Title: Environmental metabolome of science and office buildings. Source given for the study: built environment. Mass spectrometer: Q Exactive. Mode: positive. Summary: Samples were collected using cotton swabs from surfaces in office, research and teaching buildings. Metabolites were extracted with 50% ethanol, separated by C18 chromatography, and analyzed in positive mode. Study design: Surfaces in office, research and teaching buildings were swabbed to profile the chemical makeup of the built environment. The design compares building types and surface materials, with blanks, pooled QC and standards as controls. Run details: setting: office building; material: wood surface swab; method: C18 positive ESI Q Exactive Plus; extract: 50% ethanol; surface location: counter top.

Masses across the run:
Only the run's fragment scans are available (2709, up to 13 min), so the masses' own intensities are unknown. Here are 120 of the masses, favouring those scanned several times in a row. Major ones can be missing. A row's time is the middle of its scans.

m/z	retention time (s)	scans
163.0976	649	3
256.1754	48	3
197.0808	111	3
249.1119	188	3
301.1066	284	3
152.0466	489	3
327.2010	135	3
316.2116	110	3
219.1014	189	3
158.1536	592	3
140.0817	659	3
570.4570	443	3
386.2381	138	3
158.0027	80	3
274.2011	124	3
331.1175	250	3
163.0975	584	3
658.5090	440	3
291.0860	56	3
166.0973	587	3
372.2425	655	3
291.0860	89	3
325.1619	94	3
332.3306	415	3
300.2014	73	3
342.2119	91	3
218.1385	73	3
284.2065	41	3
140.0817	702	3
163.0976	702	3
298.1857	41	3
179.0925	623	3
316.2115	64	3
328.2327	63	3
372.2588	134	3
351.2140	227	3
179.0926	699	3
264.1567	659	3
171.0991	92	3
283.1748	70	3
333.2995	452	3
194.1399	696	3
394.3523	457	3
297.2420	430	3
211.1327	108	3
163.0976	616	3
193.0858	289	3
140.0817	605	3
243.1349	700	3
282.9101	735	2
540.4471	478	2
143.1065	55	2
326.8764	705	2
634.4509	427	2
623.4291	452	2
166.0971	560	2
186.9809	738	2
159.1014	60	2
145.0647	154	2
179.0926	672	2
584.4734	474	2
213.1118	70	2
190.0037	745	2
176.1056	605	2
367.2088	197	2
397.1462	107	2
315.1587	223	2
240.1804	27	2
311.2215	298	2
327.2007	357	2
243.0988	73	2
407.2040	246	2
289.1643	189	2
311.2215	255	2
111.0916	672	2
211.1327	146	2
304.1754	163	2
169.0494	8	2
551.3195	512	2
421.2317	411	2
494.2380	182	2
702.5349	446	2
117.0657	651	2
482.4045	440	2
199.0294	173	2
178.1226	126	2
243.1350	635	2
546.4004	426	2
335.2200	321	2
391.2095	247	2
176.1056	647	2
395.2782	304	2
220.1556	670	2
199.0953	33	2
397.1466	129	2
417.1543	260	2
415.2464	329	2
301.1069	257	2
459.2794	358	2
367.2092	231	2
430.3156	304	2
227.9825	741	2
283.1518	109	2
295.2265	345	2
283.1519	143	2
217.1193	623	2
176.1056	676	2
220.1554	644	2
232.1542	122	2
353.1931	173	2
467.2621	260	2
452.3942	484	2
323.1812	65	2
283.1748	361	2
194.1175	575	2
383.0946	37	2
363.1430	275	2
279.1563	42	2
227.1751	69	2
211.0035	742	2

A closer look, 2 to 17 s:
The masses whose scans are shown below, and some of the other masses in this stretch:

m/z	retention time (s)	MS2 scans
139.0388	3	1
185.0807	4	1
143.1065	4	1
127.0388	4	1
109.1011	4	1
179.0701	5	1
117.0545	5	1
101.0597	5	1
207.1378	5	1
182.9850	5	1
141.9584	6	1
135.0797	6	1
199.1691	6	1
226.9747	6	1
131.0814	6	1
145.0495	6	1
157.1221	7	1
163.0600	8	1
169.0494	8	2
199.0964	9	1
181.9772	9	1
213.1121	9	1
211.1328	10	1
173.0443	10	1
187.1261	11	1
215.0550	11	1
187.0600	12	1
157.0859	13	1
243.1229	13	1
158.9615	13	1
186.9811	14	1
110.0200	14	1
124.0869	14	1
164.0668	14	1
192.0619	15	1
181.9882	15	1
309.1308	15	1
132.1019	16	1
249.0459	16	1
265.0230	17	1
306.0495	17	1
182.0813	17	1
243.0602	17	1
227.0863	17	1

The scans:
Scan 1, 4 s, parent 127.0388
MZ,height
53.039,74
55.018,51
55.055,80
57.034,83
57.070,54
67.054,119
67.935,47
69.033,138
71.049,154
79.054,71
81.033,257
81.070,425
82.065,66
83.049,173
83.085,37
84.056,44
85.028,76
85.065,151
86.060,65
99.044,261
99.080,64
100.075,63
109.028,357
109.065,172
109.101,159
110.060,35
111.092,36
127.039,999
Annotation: Ion formula C6H7O3+; adduct and structure open. Confidence 0.99.
Fragment ions: 127.039 C6H7O3+ (precursor) | 109.028 C6H5O2+ loss of H2O | 99.044 C5H7O2+ loss of CO | 85.028 C4H5O2+ loss of C2H2O | 83.049 C5H7O+ loss of CO2 | 81.033 C5H5O+ loss of CH2O2 | 71.049 C4H7O+ loss of C2O2 | 69.033 C4H5O+ loss of C2H2O2 | 57.034 C3H5O+ loss of C3H2O2 | 55.055 C4H7+ loss of C2O3 | 55.018 C3H3O+ loss of C3H4O2 | 53.039 C4H5+ loss of C2H2O3

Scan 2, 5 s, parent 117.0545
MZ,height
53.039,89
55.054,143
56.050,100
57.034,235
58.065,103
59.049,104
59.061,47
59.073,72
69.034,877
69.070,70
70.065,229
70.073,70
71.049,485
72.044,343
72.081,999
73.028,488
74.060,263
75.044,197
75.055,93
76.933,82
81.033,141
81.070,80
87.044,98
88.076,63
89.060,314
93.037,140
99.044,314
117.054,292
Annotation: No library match. No formula scored well. Neutral losses: H2O to 99.044, CO to 89.060, CH2O2 to 71.049, C2H4O2 to 57.034. By mass alone: 99.044 C5H7O2+, 89.060 C4H9O2+, 87.044 C4H7O2+, 75.055 C2H7N2O+, 75.044 C3H7O2+, 73.028 C3H5O2+, 72.044 C3H6NO+, 71.049 C4H7O+, 69.070 C5H9+, 69.034 C4H5O+, 59.049 C3H7O+, 57.034 C3H5O+, 56.050 C3H6N+, 55.054 C4H7+, 53.039 C4H5+. Commonly read as 89.060 (polyethylene glycol unit), though other structures fit.

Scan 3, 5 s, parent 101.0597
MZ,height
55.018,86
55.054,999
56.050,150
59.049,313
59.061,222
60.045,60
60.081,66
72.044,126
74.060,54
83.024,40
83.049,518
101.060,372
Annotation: Likely 5-valerolactone, O=C1CCCCO1 or a close isomer (C5H8O2, [M+H]+). Confidence 0.73.
Fragment ions: 101.060 C5H9O2+ (precursor) | 83.049 C5H7O+ loss of H2O | 59.049 C3H7O+ loss of C2H2O | 55.054 C4H7+ loss of CH2O2 | 55.018 C3H3O+ loss of C2H6O
Structure candidates for C5H8O2 [M+H]+, most likely first: 0.24 5-valerolactone, O=C1CCCCO1 | 0.04 Gamma-Valerolactone, CC1CCC(=O)O1 | 0.72 not listed

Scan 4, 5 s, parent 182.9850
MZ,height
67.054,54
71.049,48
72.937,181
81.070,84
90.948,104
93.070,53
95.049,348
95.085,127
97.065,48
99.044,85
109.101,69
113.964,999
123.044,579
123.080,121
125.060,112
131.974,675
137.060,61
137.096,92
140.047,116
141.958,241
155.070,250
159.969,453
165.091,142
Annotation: Probably not a sample metabolite as such: iron adduct ion, FeC5H7N2O2+. Confidence 0.88.

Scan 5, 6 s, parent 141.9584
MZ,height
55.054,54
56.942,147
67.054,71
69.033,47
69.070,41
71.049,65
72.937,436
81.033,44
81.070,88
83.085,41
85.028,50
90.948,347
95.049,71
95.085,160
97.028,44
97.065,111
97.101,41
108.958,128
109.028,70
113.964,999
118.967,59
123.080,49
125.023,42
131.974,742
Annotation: Likely inorganic or metal-containing ion. Confidence 0.80.

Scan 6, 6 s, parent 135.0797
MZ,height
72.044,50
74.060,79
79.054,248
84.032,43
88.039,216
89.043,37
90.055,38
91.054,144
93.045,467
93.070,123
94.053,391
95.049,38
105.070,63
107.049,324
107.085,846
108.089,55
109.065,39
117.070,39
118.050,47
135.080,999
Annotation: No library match. No formula scored well. Neutral losses: CO to 107.085, C2H4 to 107.049, C2H2O to 93.070. By mass alone: 107.085 C8H11+, 107.049 C7H7O+, 105.070 C8H9+, 93.070 C7H9+, 93.045 C5H5N2+, 91.054 C7H7+, 79.054 C6H7+. Commonly read as 91.054 (benzyl or tropylium), though other structures fit.

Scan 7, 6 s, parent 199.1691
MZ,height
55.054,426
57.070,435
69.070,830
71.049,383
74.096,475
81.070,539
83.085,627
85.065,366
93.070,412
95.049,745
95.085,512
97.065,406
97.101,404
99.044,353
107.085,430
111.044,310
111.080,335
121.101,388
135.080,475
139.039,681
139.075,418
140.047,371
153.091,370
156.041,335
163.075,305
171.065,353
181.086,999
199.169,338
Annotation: C12H23O2+; most likely C12H22O2 as [M+H]+. No structure assigned. Confidence 0.85.
Fragment ions: 199.169 C12H23O2+ (precursor) | 121.101 C9H13+ | 111.080 C7H11O+ loss of C5H12O | 107.085 C8H11+ | 99.044 C5H7O2+ | 97.101 C7H13+ | 97.065 C6H9O+ | 95.085 C7H11+ | 95.049 C6H7O+ | 93.070 C7H9+ | 85.065 C5H9O+ | 83.085 C6H11+ | 81.070 C6H9+ | 71.049 C4H7O+ | 69.070 C5H9+ | 57.070 C4H9+ | 55.054 C4H7+
Structure candidates for C12H22O2 [M+H]+, most likely first: 0.14 5-Dodecanolide, CCCCCCCC1CCCC(=O)O1 | 0.04 3Z-Decenyl acetate, CCCCCCC=CCCOC(C)=O | 0.82 not listed

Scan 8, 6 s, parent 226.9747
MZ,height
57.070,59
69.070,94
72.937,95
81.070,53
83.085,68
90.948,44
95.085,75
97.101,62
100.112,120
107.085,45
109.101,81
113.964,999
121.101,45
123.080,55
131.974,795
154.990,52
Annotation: Probably not a sample metabolite as such: iron adduct ion, FeC6H7N2O4+. Confidence 0.68.

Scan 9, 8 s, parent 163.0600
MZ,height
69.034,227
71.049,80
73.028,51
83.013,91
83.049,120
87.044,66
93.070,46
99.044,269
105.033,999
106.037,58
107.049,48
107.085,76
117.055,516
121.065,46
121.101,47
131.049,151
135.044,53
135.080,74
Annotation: Ion formula C6H11O5+; adduct and structure open.

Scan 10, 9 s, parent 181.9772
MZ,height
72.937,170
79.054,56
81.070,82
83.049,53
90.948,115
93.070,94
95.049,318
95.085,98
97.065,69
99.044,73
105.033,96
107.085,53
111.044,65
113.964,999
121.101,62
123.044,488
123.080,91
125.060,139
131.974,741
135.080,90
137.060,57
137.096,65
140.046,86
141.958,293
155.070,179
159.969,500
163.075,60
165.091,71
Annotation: Probably not a sample metabolite as such: iron adduct ion, FeC5H6N2O2+. Confidence 0.88.

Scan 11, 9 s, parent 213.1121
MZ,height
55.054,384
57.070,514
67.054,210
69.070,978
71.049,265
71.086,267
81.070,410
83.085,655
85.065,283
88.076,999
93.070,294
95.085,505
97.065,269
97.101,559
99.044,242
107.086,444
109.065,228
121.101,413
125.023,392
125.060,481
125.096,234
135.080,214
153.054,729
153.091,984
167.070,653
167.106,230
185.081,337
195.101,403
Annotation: C11H17O4+; most likely C11H16O4 as [M+H]+. No structure assigned. Confidence 0.93.
Fragment ions: 195.101 C11H15O3+ loss of H2O | 185.081 C9H13O4+ loss of C2H4 | 167.106 C10H15O2+ loss of CH2O2 | 167.070 C9H11O3+ loss of C2H6O | 153.091 C9H13O2+ loss of C2H4O2 | 153.054 C8H9O3+ loss of C3H8O | 135.080 C9H11O+ loss of C2H6O3 | 125.096 C8H13O+ loss of C3H4O3 | 125.060 C7H9O2+ loss of C4H8O2 | 125.023 C6H5O3+ loss of C5H12O | 121.101 C9H13+ loss of C2H4O4 | 109.065 C7H9O+ | 107.086 C8H11+ | 99.044 C5H7O2+ | 97.101 C7H13+ | 97.065 C6H9O+ | 95.085 C7H11+ | 93.070 C7H9+ | 85.065 C5H9O+ | 83.085 C6H11+ | 81.070 C6H9+ | 71.086 C5H11+ | 71.049 C4H7O+ | 69.070 C5H9+ | 67.054 C5H7+ | 57.070 C4H9+ | 55.054 C4H7+

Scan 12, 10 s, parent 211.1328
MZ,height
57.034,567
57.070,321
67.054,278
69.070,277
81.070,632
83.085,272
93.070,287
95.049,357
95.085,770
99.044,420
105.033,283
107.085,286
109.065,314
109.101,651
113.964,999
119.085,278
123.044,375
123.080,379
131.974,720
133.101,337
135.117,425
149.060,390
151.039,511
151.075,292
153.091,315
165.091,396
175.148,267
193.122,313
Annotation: C12H19O3+; most likely C12H18O3 as [M+H]+. No structure assigned. Confidence 0.98.
Fragment ions: 193.122 C12H17O2+ loss of H2O | 165.091 C10H13O2+ loss of C2H6O | 153.091 C9H13O2+ loss of C3H6O | 151.075 C9H11O2+ loss of C3H8O | 149.060 C9H9O2+ | 135.117 C10H15+ loss of C2H4O3 | 133.101 C10H13+ loss of C2H6O3 | 123.080 C8H11O+ loss of C4H8O2 | 123.044 C7H7O2+ loss of C5H12O | 119.085 C9H11+ loss of C3H8O3 | 109.101 C8H13+ | 109.065 C7H9O+ | 107.085 C8H11+ | 105.033 C7H5O+ | 99.044 C5H7O2+ | 95.085 C7H11+ | 95.049 C6H7O+ | 93.070 C7H9+ | 83.085 C6H11+ | 81.070 C6H9+ | 69.070 C5H9+ | 67.054 C5H7+ | 57.070 C4H9+ | 57.034 C3H5O+

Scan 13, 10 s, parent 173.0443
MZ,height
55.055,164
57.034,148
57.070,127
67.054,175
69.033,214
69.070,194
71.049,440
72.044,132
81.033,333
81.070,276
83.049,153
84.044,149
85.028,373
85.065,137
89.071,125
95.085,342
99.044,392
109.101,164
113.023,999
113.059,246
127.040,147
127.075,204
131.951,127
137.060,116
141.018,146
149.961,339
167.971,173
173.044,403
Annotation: Ion formula probably C7H9O5+. Confidence 0.87.
Fragment ions: 173.044 C7H9O5+ (precursor) | 141.018 C6H5O4+ loss of CH4O | 127.040 C6H7O3+ loss of CH2O2 | 113.023 C5H5O3+ loss of C2H4O2 | 99.044 C5H7O2+ loss of C2H2O3 | 85.065 C5H9O+ loss of C2O4 | 85.028 C4H5O2+ loss of C3H4O3 | 83.049 C5H7O+ loss of C2H2O4 | 81.033 C5H5O+ loss of C2H4O4 | 71.049 C4H7O+ | 69.033 C4H5O+ | 67.054 C5H7+ | 57.070 C4H9+ | 57.034 C3H5O+ | 55.055 C4H7+

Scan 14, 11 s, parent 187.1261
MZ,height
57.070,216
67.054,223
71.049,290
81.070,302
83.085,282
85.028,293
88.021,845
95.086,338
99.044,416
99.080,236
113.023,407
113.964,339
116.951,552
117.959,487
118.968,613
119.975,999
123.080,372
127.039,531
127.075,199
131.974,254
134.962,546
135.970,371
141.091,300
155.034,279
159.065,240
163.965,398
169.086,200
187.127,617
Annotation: Likely inorganic or metal-containing ion. A better scan would help confirm this. Confidence 0.78.

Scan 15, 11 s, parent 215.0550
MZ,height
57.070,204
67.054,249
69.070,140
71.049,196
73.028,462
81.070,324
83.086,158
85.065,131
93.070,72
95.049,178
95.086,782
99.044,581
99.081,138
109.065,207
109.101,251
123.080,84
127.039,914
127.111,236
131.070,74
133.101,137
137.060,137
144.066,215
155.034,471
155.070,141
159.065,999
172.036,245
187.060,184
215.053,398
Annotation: C9H11O6+; most likely C9H10O6 as [M+H]+. No structure assigned. Confidence 0.75.
Fragment ions: 215.053 C9H11O6+ (precursor) | 187.060 C8H11O5+ loss of CO | 172.036 C7H8O5+• | 159.065 C7H11O4+ loss of C2O2 | 155.034 C7H7O4+ loss of C2H4O2 | 137.060 C8H9O2+ loss of CH2O4 | 131.070 C6H11O3+ loss of C3O3 | 127.039 C6H7O3+ loss of C3H4O3 | 109.065 C7H9O+ | 99.081 C6H11O+ | 99.044 C5H7O2+ | 95.049 C6H7O+ | 93.070 C7H9+ | 85.065 C5H9O+ | 83.086 C6H11+ | 81.070 C6H9+ | 73.028 C3H5O2+ | 71.049 C4H7O+ | 69.070 C5H9+ | 67.054 C5H7+

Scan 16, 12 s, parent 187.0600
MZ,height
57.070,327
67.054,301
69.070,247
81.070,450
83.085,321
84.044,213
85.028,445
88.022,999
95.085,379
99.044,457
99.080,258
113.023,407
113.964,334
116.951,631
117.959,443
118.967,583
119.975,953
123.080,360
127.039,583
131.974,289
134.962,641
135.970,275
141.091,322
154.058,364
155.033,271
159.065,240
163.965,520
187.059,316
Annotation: Ion formula C8H11O5+; adduct and structure open. A better scan would help confirm this.

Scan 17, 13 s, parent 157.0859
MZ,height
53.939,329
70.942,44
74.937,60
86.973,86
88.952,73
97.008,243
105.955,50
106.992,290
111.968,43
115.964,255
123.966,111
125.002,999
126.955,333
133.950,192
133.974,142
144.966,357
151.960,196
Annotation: Ion formula probably C8H13O3+. Some main peaks are unassigned, so the spectrum may be mixed.

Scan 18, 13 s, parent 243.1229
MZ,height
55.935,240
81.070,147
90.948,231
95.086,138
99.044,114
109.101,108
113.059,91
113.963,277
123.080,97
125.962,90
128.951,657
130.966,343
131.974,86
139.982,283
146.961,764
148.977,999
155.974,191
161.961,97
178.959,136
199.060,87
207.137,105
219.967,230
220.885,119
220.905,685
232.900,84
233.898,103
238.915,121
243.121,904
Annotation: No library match. No formula scored well. Neutral losses: C6H10O5 to 81.070. By mass alone: 123.080 C8H11O+, 113.059 C6H9O2+, 109.101 C8H13+, 99.044 C5H7O2+, 95.086 C7H11+, 81.070 C6H9+.

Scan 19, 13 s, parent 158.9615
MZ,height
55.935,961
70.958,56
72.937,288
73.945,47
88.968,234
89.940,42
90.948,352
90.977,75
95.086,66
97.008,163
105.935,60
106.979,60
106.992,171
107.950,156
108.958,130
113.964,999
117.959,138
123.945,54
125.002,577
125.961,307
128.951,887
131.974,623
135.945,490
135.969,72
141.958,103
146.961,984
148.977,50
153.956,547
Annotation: Likely salt cluster ion. Confidence 0.80.

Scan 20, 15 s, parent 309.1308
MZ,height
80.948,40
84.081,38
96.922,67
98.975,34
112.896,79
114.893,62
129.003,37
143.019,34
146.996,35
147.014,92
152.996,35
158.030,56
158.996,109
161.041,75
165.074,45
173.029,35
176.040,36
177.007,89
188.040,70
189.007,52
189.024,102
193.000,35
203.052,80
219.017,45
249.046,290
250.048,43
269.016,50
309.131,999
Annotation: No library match. No formula scored well. By mass alone: 84.081 C5H10N+.

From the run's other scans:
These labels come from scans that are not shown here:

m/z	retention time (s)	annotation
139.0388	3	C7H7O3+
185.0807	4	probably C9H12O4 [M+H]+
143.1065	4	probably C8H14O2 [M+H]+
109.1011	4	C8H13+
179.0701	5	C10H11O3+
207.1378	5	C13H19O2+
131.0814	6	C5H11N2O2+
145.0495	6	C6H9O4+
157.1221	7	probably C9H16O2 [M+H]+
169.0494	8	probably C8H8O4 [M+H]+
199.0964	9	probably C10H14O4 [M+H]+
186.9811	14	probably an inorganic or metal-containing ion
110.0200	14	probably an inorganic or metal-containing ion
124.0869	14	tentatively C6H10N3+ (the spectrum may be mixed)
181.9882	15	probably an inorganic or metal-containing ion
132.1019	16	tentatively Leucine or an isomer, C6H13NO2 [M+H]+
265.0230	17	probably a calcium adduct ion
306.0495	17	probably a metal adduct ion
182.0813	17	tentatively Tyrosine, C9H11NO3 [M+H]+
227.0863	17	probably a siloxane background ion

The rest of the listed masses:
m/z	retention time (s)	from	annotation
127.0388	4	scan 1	C6H7O3+
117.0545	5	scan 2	not assigned
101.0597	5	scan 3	likely 5-valerolactone or an isomer, C5H8O2 [M+H]+
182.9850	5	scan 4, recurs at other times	probably an iron adduct ion (perhaps background, or a peak's tail)
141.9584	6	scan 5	probably an inorganic or metal-containing ion
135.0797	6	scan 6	not assigned
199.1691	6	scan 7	probably C12H22O2 [M+H]+
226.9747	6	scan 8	probably an iron adduct ion
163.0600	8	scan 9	probably C6H11O5+
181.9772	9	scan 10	probably an iron adduct ion
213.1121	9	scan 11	probably C11H16O4 [M+H]+
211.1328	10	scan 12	probably C12H18O3 [M+H]+
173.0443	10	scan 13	tentatively C7H9O5+
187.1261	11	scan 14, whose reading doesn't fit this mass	not assigned
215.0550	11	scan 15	probably C9H10O6 [M+H]+
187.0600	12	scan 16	probably C8H11O5+
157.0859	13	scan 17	tentatively C8H13O3+ (the spectrum may be mixed)
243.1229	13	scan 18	not assigned
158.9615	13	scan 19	probably a salt cluster ion
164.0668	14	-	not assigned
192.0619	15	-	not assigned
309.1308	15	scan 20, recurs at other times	not assigned (perhaps background, or a peak's tail)
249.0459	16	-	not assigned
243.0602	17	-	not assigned